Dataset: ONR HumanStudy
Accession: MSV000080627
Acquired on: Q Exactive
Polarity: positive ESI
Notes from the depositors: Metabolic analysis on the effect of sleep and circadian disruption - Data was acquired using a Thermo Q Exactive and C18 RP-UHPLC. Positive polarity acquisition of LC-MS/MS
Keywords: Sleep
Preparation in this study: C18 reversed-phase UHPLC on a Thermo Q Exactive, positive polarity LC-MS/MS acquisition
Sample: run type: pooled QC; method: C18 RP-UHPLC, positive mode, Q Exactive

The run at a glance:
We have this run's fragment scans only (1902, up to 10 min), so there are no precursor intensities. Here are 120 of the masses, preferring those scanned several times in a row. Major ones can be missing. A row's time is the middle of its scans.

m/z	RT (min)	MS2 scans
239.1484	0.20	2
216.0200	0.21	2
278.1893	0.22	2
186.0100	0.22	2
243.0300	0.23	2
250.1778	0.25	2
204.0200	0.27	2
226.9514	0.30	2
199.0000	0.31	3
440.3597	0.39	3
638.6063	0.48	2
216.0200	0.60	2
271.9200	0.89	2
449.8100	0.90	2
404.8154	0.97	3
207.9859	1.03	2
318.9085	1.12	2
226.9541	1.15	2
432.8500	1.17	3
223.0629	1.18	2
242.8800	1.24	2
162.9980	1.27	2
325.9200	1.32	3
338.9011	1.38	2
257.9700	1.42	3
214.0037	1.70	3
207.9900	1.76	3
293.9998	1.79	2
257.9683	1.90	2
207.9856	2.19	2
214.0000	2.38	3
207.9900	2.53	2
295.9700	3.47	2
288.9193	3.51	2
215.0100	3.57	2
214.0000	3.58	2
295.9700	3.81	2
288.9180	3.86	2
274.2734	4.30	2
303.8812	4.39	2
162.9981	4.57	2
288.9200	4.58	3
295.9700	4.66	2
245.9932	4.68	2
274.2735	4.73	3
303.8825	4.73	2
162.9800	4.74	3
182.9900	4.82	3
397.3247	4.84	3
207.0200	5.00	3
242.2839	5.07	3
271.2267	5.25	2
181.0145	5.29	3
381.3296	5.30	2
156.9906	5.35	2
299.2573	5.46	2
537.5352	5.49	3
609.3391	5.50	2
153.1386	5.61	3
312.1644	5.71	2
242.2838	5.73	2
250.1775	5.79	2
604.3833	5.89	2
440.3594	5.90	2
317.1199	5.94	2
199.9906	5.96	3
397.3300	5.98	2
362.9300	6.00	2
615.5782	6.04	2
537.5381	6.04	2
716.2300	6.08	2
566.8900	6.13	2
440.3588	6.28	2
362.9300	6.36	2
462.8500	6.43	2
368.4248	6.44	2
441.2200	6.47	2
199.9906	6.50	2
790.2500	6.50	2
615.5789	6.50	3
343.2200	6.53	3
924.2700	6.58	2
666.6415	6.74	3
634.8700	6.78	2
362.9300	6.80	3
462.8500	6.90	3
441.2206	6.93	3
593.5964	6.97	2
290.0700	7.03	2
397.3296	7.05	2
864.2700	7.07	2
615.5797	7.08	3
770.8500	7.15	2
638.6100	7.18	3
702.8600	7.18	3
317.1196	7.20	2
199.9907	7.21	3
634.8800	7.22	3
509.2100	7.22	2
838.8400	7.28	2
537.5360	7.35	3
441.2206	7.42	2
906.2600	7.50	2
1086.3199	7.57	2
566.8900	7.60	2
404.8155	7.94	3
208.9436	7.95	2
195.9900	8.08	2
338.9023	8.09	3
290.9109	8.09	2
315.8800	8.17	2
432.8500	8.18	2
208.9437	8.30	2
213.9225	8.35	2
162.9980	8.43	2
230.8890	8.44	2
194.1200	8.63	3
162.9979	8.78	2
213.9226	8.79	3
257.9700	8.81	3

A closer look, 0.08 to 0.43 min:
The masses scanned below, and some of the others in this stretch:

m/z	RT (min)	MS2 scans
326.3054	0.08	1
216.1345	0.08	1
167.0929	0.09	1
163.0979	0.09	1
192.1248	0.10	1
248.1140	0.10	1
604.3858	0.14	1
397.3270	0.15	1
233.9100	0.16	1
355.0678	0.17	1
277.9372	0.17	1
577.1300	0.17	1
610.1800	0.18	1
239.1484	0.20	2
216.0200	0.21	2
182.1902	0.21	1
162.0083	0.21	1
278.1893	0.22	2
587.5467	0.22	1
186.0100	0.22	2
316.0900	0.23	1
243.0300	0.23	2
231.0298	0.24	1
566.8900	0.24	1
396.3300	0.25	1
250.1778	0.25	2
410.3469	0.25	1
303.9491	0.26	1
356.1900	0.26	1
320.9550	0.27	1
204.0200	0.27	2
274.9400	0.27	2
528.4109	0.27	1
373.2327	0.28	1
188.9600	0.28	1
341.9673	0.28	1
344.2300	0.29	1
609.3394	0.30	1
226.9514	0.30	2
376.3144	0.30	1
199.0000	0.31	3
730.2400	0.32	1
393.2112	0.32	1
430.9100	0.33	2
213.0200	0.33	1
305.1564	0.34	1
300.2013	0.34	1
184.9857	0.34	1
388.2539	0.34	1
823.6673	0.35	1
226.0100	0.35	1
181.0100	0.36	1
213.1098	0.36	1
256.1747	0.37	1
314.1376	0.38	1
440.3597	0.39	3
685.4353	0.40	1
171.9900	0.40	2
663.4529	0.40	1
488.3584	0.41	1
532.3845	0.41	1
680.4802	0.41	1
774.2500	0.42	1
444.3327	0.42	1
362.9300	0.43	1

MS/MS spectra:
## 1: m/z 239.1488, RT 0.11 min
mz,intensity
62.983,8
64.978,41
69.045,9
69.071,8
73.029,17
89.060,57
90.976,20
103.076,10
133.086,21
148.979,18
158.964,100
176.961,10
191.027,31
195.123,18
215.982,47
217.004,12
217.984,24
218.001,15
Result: Best ion formula, uncertain: C10H23O6+. Much of the strong signal is not assigned to this ion.

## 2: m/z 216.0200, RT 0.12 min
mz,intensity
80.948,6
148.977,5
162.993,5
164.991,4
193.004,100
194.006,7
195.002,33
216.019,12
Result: Likely inorganic or metal-containing ion. A better scan would help confirm this. Confidence 0.78.

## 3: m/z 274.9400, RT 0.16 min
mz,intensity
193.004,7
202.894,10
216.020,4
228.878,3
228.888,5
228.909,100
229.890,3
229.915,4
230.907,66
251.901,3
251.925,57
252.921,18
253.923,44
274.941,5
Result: Likely inorganic or metal-containing ion. Confidence 0.80.

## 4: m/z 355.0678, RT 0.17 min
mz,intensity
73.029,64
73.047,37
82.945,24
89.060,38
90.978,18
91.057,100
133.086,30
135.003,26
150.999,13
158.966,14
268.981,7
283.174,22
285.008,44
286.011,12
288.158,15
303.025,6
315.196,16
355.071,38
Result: No annotation.

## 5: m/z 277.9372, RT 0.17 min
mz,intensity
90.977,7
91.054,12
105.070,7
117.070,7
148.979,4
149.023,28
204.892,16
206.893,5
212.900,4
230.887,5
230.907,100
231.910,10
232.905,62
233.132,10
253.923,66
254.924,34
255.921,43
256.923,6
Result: No confident match or formula.

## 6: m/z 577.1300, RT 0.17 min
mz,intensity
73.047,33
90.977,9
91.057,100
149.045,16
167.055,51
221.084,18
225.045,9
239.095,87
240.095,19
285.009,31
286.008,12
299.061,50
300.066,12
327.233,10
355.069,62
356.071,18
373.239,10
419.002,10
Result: Likely siloxane background ion. Confidence 0.95.

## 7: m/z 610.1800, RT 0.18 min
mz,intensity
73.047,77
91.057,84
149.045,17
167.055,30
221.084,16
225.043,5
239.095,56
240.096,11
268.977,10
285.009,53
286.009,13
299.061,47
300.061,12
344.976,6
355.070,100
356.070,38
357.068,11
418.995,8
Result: Likely siloxane background ion. Confidence 0.95.

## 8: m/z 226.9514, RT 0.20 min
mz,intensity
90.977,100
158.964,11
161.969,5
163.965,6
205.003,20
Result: Likely salt cluster ion. A better scan would help confirm this. Confidence 0.78.

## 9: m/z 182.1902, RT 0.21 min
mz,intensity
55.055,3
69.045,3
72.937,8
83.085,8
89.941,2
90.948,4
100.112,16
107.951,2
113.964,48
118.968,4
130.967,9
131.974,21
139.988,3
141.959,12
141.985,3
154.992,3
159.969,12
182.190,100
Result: Composition C12H24N+; not identified further.

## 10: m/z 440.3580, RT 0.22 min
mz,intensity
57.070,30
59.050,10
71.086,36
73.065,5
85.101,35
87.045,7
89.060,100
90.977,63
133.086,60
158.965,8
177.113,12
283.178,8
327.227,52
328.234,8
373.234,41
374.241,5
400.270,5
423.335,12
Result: Ion C22H50NO7+, likely [M+NH4]+ of C22H46O7; structure open. Confidence 0.85. Likely class: Organooxygen compounds.
Fragment ions: 423.335 C22H47O7+; 177.113 C8H17O4+; 133.086 C6H13O3+; 89.060 C4H9O2+; 87.045 C4H7O2+; 85.101 C6H13+; 73.065 C4H9O+; 71.086 C5H11+; 59.050 C3H7O+; 57.070 C4H9+
Candidates for C22H46O7 [M+NH4]+, with the chance of each: CCCCCCCCCCOCCOCCOCCOCCOCCOCCO 17%; CC(C)CCCCCCCOCCOCCOCCOCCOCCOCCO 4%; not listed 79%

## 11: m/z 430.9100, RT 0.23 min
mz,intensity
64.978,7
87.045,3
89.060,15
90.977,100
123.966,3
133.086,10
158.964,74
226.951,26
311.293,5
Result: Likely salt cluster ion. Confidence 0.80.

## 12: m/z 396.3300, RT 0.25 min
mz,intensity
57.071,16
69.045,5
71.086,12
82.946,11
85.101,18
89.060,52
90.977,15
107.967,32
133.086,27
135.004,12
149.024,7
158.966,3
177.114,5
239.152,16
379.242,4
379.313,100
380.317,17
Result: Unassigned.

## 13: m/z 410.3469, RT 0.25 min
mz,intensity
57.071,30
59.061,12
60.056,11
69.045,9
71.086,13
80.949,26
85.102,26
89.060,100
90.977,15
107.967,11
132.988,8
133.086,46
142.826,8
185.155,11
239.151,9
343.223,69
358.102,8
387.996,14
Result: Unknown.

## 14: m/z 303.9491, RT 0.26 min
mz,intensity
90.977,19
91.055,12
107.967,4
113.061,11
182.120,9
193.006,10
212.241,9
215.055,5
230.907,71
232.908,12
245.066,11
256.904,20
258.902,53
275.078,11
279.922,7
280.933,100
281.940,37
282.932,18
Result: Not annotated.

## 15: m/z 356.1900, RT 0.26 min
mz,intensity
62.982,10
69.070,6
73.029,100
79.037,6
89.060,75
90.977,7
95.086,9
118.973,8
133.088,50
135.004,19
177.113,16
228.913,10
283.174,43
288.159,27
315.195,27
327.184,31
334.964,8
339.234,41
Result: Ranked ion formulas (unconfirmed): C18H30NO4S+ 0.17; C14H30NO9+ 0.10.

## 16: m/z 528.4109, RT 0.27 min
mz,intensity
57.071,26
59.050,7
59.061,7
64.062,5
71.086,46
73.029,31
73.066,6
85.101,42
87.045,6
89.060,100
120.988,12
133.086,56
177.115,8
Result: [M+NH4]+ of C26H54O9; a weak lead is CCCCCCCCCCOCCOCCOCCOCCOCCOCCOCCOCCO or something close to it. Confidence 0.53. Likely class: Organooxygen compounds.
Fragment ions: 133.086 C6H13O3+; 89.060 C4H9O2+; 87.045 C4H7O2+; 85.101 C6H13+; 73.066 C4H9O+; 73.029 C3H5O2+; 71.086 C5H11+; 59.050 C3H7O+; 57.071 C4H9+
Candidates for C26H54O9 [M+NH4]+, with the chance of each: CCCCCCCCCCOCCOCCOCCOCCOCCOCCOCCOCCO 40%; not listed 60%

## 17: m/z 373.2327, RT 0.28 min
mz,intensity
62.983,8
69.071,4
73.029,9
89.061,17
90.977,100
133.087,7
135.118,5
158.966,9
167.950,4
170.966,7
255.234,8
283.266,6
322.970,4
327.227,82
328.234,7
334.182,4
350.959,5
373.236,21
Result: Mass differences fit CH2O2 to 327.227.

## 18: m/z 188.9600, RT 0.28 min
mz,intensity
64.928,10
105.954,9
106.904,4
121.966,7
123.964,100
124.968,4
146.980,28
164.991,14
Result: Likely inorganic or metal-containing ion. Confidence 0.80.

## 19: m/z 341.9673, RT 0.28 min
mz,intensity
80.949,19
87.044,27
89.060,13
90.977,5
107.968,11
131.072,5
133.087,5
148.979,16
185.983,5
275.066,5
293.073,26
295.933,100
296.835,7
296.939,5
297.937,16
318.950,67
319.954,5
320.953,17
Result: Likely inorganic or metal-containing ion. Confidence 0.80.

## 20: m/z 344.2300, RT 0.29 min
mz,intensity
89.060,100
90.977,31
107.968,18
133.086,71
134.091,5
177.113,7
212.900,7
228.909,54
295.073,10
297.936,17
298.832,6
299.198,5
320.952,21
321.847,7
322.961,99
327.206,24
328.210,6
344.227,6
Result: Best ion formula, uncertain: C18H31N3NaO2+. Much of the strong signal is not assigned to this ion.

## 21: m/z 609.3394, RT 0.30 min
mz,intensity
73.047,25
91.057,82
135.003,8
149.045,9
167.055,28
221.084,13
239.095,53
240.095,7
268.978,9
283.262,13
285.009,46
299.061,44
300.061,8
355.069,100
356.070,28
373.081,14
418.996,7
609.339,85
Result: Likely siloxane background ion. Confidence 0.95.

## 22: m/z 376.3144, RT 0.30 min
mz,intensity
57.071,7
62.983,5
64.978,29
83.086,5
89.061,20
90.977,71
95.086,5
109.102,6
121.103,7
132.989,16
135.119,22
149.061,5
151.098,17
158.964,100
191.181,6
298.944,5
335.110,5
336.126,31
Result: Unassigned.

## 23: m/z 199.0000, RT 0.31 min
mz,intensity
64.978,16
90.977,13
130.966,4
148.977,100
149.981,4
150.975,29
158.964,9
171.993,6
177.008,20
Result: Likely inorganic or metal-containing ion. Confidence 0.80.

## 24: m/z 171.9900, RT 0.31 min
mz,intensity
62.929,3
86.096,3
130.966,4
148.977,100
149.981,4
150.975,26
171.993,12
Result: Likely inorganic or metal-containing ion. Confidence 0.80.

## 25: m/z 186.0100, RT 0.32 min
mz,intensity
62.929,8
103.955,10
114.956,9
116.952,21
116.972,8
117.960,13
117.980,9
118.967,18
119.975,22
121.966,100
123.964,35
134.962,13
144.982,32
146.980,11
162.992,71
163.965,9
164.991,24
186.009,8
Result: Likely inorganic or metal-containing ion. Confidence 0.80.

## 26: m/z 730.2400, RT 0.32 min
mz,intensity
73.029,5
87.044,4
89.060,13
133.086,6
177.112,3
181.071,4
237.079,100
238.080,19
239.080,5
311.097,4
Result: Unassigned.

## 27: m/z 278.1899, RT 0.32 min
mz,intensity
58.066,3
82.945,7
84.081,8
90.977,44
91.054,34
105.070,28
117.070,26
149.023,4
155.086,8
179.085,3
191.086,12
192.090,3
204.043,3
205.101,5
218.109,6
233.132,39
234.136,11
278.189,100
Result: Composition C20H24N+; not identified further. Confidence 1.00. Likely class: Dibenzocycloheptenes.
Fragment ions: 278.189 C20H24N+ precursor; 233.132 C18H17+; 218.109 C17H14+•; 205.101 C16H13+; 191.086 C15H11+; 179.085 C14H11+; 155.086 C12H11+; 117.070 C9H9+; 105.070 C8H9+; 91.054 C7H7+; 84.081 C5H10N+; 58.066 C3H8N+

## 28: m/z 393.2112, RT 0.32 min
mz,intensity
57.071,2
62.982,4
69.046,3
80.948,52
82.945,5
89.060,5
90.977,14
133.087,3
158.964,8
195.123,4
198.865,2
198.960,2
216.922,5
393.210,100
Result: Composition C16H34NaO9+; not identified further. Another ion of the same compound would help confirm this.

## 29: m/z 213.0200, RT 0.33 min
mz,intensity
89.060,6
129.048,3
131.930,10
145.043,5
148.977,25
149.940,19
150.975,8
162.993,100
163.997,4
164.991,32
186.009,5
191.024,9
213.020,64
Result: Likely metal adduct ion. Confidence 0.63.

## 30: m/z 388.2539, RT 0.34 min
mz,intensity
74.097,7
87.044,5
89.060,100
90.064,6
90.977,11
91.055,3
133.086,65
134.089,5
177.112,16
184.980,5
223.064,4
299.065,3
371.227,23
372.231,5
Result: [M+NH4]+ of C16H34O9, probably Octaethylene glycol, OCCOCCOCCOCCOCCOCCOCCOCCO. Confidence 0.88. Likely class: Organooxygen compounds.
Fragment ions: 371.227 C16H35O9+; 177.112 C8H17O4+ from *CCOCCOCCOCCO; 133.086 C6H13O3+ from *CCOCCOCCO; 89.060 C4H9O2+ from *CCOCCO; 87.044 C4H7O2+
Candidates for C16H34O9 [M+NH4]+, with the chance of each: Octaethylene glycol, OCCOCCOCCOCCOCCOCCOCCOCCO 88%; not listed 12%

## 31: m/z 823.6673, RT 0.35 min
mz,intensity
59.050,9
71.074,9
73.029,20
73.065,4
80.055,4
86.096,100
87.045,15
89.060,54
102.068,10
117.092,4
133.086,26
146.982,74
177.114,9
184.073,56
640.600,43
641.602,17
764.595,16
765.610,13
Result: Likely the lipid SM 41:1;O2 (C46H93N2O6P, [M+Na]+). Confidence 0.89.
Fragment ions: 765.610 C44H87NaO6P+; 764.595 C43H84NNaO6P+; 146.982 C2H5NaO4P+; 117.092 C6H13O2+; 87.045 C4H7O2+; 86.096 C5H12N+; 73.065 C4H9O+; 73.029 C3H5O2+; 59.050 C3H7O+

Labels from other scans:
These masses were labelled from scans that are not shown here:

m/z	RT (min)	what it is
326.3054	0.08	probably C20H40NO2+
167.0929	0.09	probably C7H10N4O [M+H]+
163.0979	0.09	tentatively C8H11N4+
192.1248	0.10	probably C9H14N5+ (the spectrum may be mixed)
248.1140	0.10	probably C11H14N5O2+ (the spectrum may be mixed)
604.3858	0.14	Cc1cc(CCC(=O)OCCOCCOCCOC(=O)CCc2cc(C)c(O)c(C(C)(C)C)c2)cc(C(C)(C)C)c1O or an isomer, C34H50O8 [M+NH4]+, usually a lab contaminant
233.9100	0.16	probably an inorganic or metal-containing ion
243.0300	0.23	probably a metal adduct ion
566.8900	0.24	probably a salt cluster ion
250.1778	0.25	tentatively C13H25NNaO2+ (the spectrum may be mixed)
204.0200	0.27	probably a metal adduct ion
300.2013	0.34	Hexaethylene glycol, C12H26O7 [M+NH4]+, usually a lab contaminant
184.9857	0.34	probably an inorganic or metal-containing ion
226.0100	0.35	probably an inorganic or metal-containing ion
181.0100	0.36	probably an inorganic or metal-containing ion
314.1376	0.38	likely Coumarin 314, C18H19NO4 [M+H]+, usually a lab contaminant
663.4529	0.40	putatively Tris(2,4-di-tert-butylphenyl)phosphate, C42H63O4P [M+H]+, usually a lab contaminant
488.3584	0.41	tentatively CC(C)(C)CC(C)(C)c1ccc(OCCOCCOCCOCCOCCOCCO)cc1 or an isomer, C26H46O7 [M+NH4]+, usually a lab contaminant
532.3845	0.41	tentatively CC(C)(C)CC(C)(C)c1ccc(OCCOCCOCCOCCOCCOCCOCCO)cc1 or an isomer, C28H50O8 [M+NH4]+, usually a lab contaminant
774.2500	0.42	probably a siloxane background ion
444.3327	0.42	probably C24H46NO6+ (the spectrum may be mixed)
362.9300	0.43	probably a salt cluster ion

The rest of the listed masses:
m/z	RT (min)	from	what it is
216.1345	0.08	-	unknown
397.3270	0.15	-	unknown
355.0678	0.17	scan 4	unknown
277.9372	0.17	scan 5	unknown
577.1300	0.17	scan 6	probably a siloxane background ion
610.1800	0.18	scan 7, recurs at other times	probably a siloxane background ion (perhaps background, or a peak's tail)
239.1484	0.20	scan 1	tentatively C10H23O6+ (the spectrum may be mixed)
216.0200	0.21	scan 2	probably an inorganic or metal-containing ion
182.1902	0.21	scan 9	probably C12H24N+
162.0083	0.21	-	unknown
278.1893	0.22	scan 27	C20H24N+
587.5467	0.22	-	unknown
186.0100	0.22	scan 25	probably an inorganic or metal-containing ion
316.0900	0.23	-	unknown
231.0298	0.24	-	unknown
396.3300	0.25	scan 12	unknown
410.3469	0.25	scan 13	unknown
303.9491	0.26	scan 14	unknown
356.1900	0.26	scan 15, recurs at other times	unknown (perhaps background, or a peak's tail)
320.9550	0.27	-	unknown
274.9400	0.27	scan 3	probably an inorganic or metal-containing ion
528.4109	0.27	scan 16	tentatively CCCCCCCCCCOCCOCCOCCOCCOCCOCCOCCOCCO or an isomer, C26H54O9 [M+NH4]+, usually a lab contaminant
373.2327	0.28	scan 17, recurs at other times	unknown (perhaps background, or a peak's tail)
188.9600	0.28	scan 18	probably an inorganic or metal-containing ion
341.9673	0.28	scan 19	probably an inorganic or metal-containing ion
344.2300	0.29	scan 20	tentatively C18H31N3NaO2+ (the spectrum may be mixed)
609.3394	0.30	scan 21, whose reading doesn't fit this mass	unknown
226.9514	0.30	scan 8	probably a salt cluster ion
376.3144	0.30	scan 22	unknown
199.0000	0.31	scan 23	probably an inorganic or metal-containing ion
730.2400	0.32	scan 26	unknown
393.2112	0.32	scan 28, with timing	probably [M+Na]+ of the molecule that gives 388.2539 (likely Octaethylene glycol), usually a lab contaminant
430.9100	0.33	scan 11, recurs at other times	probably a salt cluster ion (perhaps background, or a peak's tail)
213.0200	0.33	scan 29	probably a metal adduct ion
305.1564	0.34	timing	probably [M+Na]+ of the molecule that gives 300.2013 (Hexaethylene glycol), usually a lab contaminant
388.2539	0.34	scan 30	likely Octaethylene glycol, C16H34O9 [M+NH4]+, usually a lab contaminant
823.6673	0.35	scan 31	likely SM 41:1;O2, C46H93N2O6P [M+Na]+
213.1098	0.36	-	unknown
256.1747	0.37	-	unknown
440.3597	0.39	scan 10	probably C22H46O7 [M+NH4]+
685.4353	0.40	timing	probably [M+Na]+ of the molecule that gives 663.4529 (putatively Tris(2,4-di-tert-butylphenyl)phosphate), usually a lab contaminant
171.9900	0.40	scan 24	probably an inorganic or metal-containing ion
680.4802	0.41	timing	probably [M+NH4]+ of the molecule that gives 663.4529 (putatively Tris(2,4-di-tert-butylphenyl)phosphate), usually a lab contaminant

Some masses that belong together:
- At 0.34 min, 2 masses probably come from one molecule, Hexaethylene glycol (C12H26O7), usually a lab contaminant: 300.2013 [M+NH4]+ and 305.1564 [M+Na]+.
- At 0.34 min, 2 masses probably come from one molecule, likely Octaethylene glycol (C16H34O9), usually a lab contaminant: 388.2539 [M+NH4]+ and 393.2112 [M+Na]+.
- At 0.40 min, 3 masses probably come from one molecule, putatively Tris(2,4-di-tert-butylphenyl)phosphate (C42H63O4P), usually a lab contaminant: 663.4529 [M+H]+, 685.4353 [M+Na]+ and 680.4802 [M+NH4]+.